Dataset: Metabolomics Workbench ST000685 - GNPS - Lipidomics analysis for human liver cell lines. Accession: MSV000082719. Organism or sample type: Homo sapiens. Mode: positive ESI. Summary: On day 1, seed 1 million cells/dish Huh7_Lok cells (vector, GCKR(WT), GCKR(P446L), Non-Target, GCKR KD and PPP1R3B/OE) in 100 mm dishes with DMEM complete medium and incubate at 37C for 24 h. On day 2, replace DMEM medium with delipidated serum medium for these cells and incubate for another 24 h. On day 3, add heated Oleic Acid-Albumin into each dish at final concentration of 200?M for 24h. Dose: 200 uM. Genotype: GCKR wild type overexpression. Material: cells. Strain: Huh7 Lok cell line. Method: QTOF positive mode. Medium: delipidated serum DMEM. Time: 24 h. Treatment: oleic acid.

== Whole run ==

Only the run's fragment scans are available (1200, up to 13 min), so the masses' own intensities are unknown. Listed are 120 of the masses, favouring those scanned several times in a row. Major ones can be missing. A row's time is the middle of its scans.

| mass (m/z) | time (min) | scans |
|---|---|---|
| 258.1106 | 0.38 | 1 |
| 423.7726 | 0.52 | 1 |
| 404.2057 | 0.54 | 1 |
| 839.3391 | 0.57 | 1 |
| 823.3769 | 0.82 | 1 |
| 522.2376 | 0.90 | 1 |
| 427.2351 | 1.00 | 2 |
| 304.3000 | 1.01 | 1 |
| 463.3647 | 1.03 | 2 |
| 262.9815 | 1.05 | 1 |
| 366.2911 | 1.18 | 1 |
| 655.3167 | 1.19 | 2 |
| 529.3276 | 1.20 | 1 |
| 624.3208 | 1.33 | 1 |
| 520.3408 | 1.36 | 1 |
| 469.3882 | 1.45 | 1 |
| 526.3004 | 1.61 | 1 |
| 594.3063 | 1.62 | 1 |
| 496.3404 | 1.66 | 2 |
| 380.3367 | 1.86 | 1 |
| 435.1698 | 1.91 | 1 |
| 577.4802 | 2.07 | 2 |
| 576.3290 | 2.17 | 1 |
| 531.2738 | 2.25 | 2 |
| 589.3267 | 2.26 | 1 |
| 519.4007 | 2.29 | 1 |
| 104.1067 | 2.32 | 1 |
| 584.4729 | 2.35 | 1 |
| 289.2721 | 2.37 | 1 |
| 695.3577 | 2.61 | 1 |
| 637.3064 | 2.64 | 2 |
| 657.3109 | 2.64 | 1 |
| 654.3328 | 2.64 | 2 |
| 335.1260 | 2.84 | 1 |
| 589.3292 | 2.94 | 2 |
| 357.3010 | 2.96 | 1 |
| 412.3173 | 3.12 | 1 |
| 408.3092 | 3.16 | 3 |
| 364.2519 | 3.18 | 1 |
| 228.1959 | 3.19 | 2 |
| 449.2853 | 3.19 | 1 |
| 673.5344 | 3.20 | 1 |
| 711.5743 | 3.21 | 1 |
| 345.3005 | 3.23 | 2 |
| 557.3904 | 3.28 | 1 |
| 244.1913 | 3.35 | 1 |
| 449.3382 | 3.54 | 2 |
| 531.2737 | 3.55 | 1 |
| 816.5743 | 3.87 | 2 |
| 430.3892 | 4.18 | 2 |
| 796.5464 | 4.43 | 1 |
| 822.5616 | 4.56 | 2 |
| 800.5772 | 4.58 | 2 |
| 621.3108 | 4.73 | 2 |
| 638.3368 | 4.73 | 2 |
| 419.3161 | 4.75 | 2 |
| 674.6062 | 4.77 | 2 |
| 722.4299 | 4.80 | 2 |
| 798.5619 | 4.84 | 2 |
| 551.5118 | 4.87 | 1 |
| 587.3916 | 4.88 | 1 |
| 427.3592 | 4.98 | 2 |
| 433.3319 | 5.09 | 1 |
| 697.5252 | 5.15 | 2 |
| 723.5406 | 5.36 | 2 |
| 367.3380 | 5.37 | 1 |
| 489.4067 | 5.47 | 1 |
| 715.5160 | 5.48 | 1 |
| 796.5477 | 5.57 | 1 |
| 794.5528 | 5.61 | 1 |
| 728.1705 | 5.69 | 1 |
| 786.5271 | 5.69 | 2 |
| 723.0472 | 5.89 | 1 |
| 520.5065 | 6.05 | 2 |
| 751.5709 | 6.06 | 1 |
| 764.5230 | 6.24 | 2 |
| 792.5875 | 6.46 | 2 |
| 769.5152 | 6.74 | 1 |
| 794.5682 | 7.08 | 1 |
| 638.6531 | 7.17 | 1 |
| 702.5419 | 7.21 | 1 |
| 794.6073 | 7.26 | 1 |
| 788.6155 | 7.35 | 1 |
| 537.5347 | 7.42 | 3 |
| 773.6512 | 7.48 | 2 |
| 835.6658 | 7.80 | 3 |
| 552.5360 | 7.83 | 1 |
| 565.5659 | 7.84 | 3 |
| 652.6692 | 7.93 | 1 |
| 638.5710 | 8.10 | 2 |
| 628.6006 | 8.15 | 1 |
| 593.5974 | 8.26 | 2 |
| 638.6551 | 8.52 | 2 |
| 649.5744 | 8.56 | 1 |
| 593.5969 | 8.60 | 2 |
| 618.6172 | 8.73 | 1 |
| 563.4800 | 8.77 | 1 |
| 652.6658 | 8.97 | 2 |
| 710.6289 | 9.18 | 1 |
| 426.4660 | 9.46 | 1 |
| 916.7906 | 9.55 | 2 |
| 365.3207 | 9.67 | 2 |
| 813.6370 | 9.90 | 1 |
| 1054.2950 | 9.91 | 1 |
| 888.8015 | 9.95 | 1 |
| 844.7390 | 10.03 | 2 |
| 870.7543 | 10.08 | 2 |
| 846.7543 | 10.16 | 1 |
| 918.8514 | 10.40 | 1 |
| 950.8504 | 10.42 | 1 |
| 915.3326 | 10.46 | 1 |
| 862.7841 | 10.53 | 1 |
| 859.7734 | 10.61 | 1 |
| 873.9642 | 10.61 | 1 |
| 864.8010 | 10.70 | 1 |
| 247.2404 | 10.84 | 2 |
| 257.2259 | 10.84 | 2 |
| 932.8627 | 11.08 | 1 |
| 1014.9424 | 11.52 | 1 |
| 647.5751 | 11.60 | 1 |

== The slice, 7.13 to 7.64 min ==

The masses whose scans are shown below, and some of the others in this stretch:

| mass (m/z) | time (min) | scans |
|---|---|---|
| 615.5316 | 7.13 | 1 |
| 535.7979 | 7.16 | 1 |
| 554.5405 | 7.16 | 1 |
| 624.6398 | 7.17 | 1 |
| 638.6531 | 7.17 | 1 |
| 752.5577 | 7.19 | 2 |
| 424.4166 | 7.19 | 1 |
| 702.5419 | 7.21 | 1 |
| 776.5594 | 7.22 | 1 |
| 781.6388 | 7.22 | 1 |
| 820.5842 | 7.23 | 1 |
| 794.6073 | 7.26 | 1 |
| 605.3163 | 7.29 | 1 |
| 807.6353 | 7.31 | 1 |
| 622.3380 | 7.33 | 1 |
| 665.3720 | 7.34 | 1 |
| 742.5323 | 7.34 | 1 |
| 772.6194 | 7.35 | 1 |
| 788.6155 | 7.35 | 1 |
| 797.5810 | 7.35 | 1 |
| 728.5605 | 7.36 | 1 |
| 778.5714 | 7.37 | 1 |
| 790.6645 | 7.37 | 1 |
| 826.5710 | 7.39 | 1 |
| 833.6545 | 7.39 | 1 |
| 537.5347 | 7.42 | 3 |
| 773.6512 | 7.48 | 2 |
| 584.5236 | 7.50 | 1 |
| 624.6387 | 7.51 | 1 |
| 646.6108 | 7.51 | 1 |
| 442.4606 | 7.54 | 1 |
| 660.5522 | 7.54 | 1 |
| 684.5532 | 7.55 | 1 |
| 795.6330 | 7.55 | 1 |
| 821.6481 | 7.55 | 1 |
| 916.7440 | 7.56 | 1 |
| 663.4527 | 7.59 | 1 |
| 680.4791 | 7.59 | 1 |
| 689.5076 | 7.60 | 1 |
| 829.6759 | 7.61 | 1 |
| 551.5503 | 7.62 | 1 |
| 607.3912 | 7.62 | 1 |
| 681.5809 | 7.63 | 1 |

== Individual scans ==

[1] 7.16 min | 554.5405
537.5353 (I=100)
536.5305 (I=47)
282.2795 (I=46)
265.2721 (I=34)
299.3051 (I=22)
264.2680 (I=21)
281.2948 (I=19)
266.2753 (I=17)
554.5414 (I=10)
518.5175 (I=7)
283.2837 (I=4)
Best ion formula, uncertain: C35H70NO3+. What was isolated is the M+2 isotope of that ion.

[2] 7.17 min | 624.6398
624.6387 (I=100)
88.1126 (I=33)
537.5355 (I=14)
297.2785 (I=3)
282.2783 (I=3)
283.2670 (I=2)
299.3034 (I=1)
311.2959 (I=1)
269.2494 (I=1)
Small ions: 88.1126 C5H14N+. Candidate ion formulas, none certain: C39H82N3O2+, score 0.22.

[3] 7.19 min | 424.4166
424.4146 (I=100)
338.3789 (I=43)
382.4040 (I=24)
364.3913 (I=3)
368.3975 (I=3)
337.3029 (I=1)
Best ion formula, uncertain: C27H54NO2+. (p = 0.76).
Fragment ions: 338.3789 C23H48N+ (C4H6O2 lost); 364.3913 C25H50N+ (C2H4O2 lost); 382.4040 C25H52NO+ (C2H2O lost); 424.4146 C27H54NO2+ (precursor)

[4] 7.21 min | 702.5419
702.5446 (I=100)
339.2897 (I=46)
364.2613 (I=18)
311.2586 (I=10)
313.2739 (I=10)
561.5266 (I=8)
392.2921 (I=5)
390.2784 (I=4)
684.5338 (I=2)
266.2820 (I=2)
C39H77NO7P+; most likely C39H76NO7P as [M+H]+. No structure assigned. (p = 1.00).
Fragment ions: 311.2586 C19H35O3+; 313.2739 C19H37O3+; 339.2897 C21H39O3+; 390.2784 C20H41NO4P+; 392.2921 C20H43NO4P+; 684.5338 C39H75NO6P+ (H2O lost); 702.5446 C39H77NO7P+ (precursor)

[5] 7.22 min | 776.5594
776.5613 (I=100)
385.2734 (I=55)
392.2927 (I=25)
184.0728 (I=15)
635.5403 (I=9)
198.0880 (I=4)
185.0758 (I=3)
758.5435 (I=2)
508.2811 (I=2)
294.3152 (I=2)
Ion formula C45H79NO7P+; adduct and structure open. (p = 1.00).
Fragment ions: 184.0728 C5H15NO4P+; 198.0880 C6H17NO4P+; 385.2734 C25H37O3+; 635.5403 C43H71O3+; 758.5435 C45H77NO6P+ (H2O lost); 776.5613 C45H79NO7P+ (precursor)

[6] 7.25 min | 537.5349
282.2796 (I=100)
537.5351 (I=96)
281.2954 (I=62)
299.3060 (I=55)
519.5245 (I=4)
C34H69N2O2+; most likely C34H68N2O2 as [M+H]+. No structure assigned. (p = 0.99). Likely class: Fatty Acyls.
Ranked candidates for C34H68N2O2 [M+H]+: 62% N-[2-(hexadecanoylamino)ethyl]hexadecanamide, CCCCCCCCCCCCCCCC(=O)NCCNC(=O)CCCCCCCCCCCCCCC; 4% 2-hexyl-N-[2-(2-hexyldecanoylamino)ethyl]decanamide, CCCCCCCCC(CCCCCC)C(=O)NCCNC(=O)C(CCCCCC)CCCCCCCC; 34% something else
Fragment ions: 281.2954 C18H37N2+; 282.2796 C18H36NO+; 299.3060 C18H39N2O+; 519.5245 C34H67N2O+ (H2O lost); 537.5351 C34H69N2O2+ (precursor)

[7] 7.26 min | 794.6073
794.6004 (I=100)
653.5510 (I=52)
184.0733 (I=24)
C46H85NO7P+; most likely C46H84NO7P as [M+H]+. No structure assigned. (p = 0.84). Likely class: Glycerophospholipids.
Fragment ions: 184.0733 C5H15NO4P+; 653.5510 C43H73O4+; 794.6004 C46H85NO7P+ (precursor)

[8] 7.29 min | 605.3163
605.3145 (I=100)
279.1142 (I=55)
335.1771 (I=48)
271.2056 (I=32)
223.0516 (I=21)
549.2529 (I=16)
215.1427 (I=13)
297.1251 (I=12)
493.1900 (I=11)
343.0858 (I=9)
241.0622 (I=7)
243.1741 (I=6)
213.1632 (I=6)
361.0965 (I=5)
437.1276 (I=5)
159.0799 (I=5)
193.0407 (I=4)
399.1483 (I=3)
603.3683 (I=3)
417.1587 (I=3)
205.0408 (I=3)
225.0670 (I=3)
Tentative: Bis (2,4-di-tert-butylphenyl) pentaerythritol diphosphite (C33H50O6P2, [M+H]+), P1(Oc2ccc(C(C)(C)C)cc2C(C)(C)C)OCC2(COP(Oc3ccc(C(C)(C)C)cc3C(C)(C)C)OC2)CO1, or a close isomer.
Fragment ions: 159.0799 C11H11O+; 213.1632 C16H21+; 215.1427 C15H19O+; 223.0516 C11H12O3P+; 243.1741 C17H23O+; 271.2056 C19H27O+; 279.1142 C15H20O3P+; 335.1771 C19H28O3P+; 605.3145 C33H51O6P2+ (precursor)

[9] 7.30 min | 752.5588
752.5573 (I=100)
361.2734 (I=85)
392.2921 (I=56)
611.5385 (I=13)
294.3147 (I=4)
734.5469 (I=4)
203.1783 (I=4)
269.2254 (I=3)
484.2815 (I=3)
Lipid PE O-38:5 (C43H78NO7P, [M+H]+); chains and positions are not fixed. (p = 0.99).
Fragment ions: 203.1783 C15H23+; 294.3147 C20H40N+; 361.2734 C23H37O3+; 611.5385 C41H71O3+; 734.5469 C43H77NO6P+ (H2O lost); 752.5573 C43H79NO7P+ (precursor)

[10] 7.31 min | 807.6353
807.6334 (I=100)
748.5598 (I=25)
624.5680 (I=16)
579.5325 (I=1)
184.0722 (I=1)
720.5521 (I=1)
Lipid SM 40:2;O2 (C45H89N2O6P, [M+Na]+); chains and positions are not fixed. (p = 0.99).
Fragment ions: 748.5598 C42H80NNaO6P+ (C3H9N lost); 807.6334 C45H89N2NaO6P+ (precursor)

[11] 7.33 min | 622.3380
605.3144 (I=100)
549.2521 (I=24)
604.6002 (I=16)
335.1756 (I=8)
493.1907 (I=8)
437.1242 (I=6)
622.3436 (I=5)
Elutes with scan 8, and the two masses fit one molecule, C33H50O6P2, as [M+H]+ there and [M+NH4]+ here. Likely Bis (2,4-di-tert-butylphenyl) pentaerythritol diphosphite, CC(C)(C)c1ccc(OP2OCC3(CO2)COP(Oc2ccc(C(C)(C)C)cc2C(C)(C)C)OC3)c(C(C)(C)C)c1 (C33H50O6P2, [M+NH4]+). (p = 0.70).
Ranked candidates for C33H50O6P2 [M+NH4]+: 70% Bis (2,4-di-tert-butylphenyl) pentaerythritol diphosphite, CC(C)(C)c1ccc(OP2OCC3(CO2)COP(Oc2ccc(C(C)(C)C)cc2C(C)(C)C)OC3)c(C(C)(C)C)c1; 30% something else
Fragment ions: 437.1242 C21H27O6P2+; 493.1907 C25H35O6P2+; 549.2521 C29H43O6P2+ (C4H11N lost); 605.3144 C33H51O6P2+ (NH3 lost); 622.3436 C33H54NO6P2+ (precursor)

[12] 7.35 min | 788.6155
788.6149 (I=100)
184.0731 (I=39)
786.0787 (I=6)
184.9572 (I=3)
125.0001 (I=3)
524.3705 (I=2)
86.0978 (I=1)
Level 3: PC 36:1 | C44H86NO8P | [M+H]+. Only the total of carbons and double bonds is known.
Fragment ions: 125.0001 C2H6O4P+; 184.0731 C5H15NO4P+; 524.3705 C26H55NO7P+; 788.6149 C44H87NO8P+ (precursor)

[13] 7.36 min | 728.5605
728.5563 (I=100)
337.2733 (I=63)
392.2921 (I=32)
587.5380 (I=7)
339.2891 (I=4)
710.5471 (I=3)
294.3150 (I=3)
A weak lead: PE O-36:3, C41H78NO7P, [M+H]+. (p = 0.52).
Fragment ions: 294.3150 C20H40N+; 337.2733 C21H37O3+; 339.2891 C21H39O3+; 587.5380 C39H71O3+; 710.5471 C41H77NO6P+ (H2O lost); 728.5563 C41H79NO7P+ (precursor)

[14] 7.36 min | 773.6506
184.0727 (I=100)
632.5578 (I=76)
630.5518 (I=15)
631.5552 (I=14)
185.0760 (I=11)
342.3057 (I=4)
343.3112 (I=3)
Lipid: SM 39:1;O2 (C44H89N2O6P, [M+H]+).
Fragment ions: 184.0727 C5H15NO4P+

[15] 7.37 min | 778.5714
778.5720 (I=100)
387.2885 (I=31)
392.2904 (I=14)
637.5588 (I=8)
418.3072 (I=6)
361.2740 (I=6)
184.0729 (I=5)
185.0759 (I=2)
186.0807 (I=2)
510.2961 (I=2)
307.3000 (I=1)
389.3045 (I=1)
Ion formula C45H81NO7P+; adduct and structure open. (p = 1.00).
Fragment ions: 184.0729 C5H15NO4P+; 307.3000 C21H39O+; 361.2740 C23H37O3+; 387.2885 C25H39O3+; 392.2904 C20H43NO4P+; 510.2961 C27H45NO6P+; 778.5720 C45H81NO7P+ (precursor)

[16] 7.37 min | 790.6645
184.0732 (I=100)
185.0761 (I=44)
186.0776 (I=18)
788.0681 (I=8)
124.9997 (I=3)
Lipid: PC O-37:0 (C45H92NO7P, [M+H]+). Sum composition; the individual chains are not resolved.
Fragment ions: 184.0732 C5H15NO4P+

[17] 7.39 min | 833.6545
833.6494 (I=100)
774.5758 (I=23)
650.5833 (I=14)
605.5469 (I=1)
Lipid SM 42:3;O2 (C47H91N2O6P, [M+Na]+); chains and positions are not fixed. (p = 0.97).
Fragment ions: 774.5758 C44H82NNaO6P+ (C3H9N lost); 833.6494 C47H91N2NaO6P+ (precursor)

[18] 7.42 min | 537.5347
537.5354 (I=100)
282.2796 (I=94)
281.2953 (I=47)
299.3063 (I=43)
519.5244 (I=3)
C34H69N2O2+; most likely C34H68N2O2 as [M+H]+. No structure assigned. (p = 0.99). Likely class: Fatty Acyls.
Ranked candidates for C34H68N2O2 [M+H]+: 62% N-[2-(hexadecanoylamino)ethyl]hexadecanamide, CCCCCCCCCCCCCCCC(=O)NCCNC(=O)CCCCCCCCCCCCCCC; 4% 2-hexyl-N-[2-(2-hexyldecanoylamino)ethyl]decanamide, CCCCCCCCC(CCCCCC)C(=O)NCCNC(=O)C(CCCCCC)CCCCCCCC; 34% something else
Fragment ions: 281.2953 C18H37N2+; 282.2796 C18H36NO+; 299.3063 C18H39N2O+; 537.5354 C34H69N2O2+ (precursor)

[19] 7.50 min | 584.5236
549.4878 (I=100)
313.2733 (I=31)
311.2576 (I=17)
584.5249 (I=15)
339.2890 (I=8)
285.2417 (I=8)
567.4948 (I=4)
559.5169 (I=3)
Level 3: DG 32:1 | C35H66O5 | [M+NH4]+. Sum composition; the individual chains are not resolved.
Fragment ions: 285.2417 C17H33O3+; 311.2576 C19H35O3+; 313.2733 C19H37O3+; 339.2890 C21H39O3+; 549.4878 C35H65O4+ (H2O + NH3 lost); 584.5249 C35H70NO5+ (precursor)

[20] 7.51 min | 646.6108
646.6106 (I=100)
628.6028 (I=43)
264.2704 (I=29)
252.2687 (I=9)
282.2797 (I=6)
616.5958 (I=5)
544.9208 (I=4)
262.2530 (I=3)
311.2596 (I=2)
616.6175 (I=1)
Level 3: Cer 18:1;O2/24:2 | C42H79NO3 | [M+H]+. Double-bond positions are not determined.
Fragment ions: 252.2687 C17H34N+; 262.2530 C18H32N+; 282.2797 C18H36NO+; 628.6028 C42H78NO2+ (H2O lost); 646.6106 C42H80NO3+ (precursor)

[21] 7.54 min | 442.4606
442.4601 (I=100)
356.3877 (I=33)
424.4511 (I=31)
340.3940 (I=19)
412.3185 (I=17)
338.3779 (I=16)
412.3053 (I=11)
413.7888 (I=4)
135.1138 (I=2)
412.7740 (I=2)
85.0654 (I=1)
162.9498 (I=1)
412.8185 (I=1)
Ion formula C28H60NO2+; adduct and structure open. (p = 0.96).
Fragment ions: 85.0654 C5H9O+; 338.3779 C23H48N+; 340.3940 C23H50N+; 356.3877 C23H50NO+ (C5H10O lost); 424.4511 C28H58NO+ (H2O lost); 442.4601 C28H60NO2+ (precursor)

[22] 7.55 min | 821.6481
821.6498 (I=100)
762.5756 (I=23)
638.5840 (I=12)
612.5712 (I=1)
Likely the lipid SM 41:2;O2 (C46H91N2O6P, [M+Na]+). (p = 0.86).
Fragment ions: 762.5756 C43H82NNaO6P+ (C3H9N lost); 821.6498 C46H91N2NaO6P+ (precursor)

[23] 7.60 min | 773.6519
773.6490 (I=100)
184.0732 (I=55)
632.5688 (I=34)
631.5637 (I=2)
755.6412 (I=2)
Lipid: SM 39:1;O2 (C44H89N2O6P, [M+H]+). Sum composition; the individual chains are not resolved.
Fragment ions: 184.0732 C5H15NO4P+; 773.6490 C44H90N2O6P+ (precursor)

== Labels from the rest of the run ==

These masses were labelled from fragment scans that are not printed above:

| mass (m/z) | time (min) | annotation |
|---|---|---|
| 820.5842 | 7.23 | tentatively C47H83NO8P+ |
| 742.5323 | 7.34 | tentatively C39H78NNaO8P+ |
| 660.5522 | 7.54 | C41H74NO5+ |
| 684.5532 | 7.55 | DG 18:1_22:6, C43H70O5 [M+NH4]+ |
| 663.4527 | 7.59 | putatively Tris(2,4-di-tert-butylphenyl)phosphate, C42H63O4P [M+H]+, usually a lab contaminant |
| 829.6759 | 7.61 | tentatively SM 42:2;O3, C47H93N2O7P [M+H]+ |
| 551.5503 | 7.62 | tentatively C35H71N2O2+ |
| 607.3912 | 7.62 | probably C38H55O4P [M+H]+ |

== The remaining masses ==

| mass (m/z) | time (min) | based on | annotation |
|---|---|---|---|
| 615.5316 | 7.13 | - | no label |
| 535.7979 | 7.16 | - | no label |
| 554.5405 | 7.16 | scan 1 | perhaps an isotope peak of C35H70NO3+ |
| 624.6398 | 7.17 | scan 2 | no label |
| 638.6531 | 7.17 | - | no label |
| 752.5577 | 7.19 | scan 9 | PE O-38:5, C43H78NO7P [M+H]+ |
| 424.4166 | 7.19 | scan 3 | tentatively C27H54NO2+ |
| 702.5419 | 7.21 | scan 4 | probably C39H76NO7P [M+H]+ |
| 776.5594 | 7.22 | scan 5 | C45H79NO7P+ |
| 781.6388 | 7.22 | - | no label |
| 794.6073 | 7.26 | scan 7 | probably C46H84NO7P [M+H]+ |
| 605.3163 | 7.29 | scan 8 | tentatively Bis (2,4-di-tert-butylphenyl) pentaerythritol diphosphite or an isomer, C33H50O6P2 [M+H]+, usually a lab contaminant |
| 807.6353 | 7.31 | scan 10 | SM 40:2;O2, C45H89N2O6P [M+Na]+ |
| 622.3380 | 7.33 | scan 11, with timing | probably [M+NH4]+ of the molecule that gives 605.3163 (C33H50O6P2), usually a lab contaminant |
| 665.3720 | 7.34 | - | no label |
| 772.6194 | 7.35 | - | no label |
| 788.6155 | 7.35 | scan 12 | PC 36:1, C44H86NO8P [M+H]+ |
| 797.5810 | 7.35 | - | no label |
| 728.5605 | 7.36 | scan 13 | tentatively PE O-36:3, C41H78NO7P [M+H]+ |
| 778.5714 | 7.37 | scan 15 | C45H81NO7P+ |
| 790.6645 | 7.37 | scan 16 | PC O-37:0, C45H92NO7P [M+H]+ |
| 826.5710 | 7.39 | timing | probably [M+K]+ of the molecule that gives 788.6155 (PC 36:1) |
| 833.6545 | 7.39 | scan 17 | SM 42:3;O2, C47H91N2O6P [M+Na]+ |
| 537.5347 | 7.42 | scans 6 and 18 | probably C34H68N2O2 [M+H]+ |
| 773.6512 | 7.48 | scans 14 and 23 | SM 39:1;O2, C44H89N2O6P [M+H]+ |
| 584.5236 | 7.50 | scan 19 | DG 32:1, C35H66O5 [M+NH4]+ |
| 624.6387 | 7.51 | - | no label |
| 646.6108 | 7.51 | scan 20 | Cer 18:1;O2/24:2, C42H79NO3 [M+H]+ |
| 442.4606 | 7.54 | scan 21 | C28H60NO2+ |
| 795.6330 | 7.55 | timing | probably [M+Na]+ of the molecule that gives 773.6512 (SM 39:1;O2) |
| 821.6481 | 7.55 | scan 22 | likely SM 41:2;O2, C46H91N2O6P [M+Na]+ |
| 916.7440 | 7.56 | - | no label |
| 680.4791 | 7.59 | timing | probably [M+NH4]+ of the molecule that gives 663.4527 (putatively Tris(2,4-di-tert-butylphenyl)phosphate), usually a lab contaminant |
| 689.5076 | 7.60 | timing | probably [M+Na]+ of the molecule that gives 684.5532 (DG 18:1_22:6) |
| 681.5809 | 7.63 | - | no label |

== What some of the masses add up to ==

- At 7.29 min, 2 masses probably come from one molecule, tentatively Bis (2,4-di-tert-butylphenyl) pentaerythritol diphosphite or an isomer (C33H50O6P2), usually a lab contaminant: 605.3163 [M+H]+ and 622.3380 [M+NH4]+.
- At 7.35 min, 2 masses probably come from one molecule, PC 36:1 (C44H86NO8P): 788.6155 [M+H]+ and 826.5710 [M+K]+.
- At 7.48 min, 2 masses probably come from one molecule, SM 39:1;O2 (C44H89N2O6P): 773.6512 [M+H]+ and 795.6330 [M+Na]+.
- At 7.55 min, 2 masses probably come from one molecule, DG 18:1_22:6 (C43H70O5): 684.5532 [M+NH4]+ and 689.5076 [M+Na]+.
- At 7.59 min, 2 masses probably come from one molecule, putatively Tris(2,4-di-tert-butylphenyl)phosphate (C42H63O4P), usually a lab contaminant: 663.4527 [M+H]+ and 680.4791 [M+NH4]+.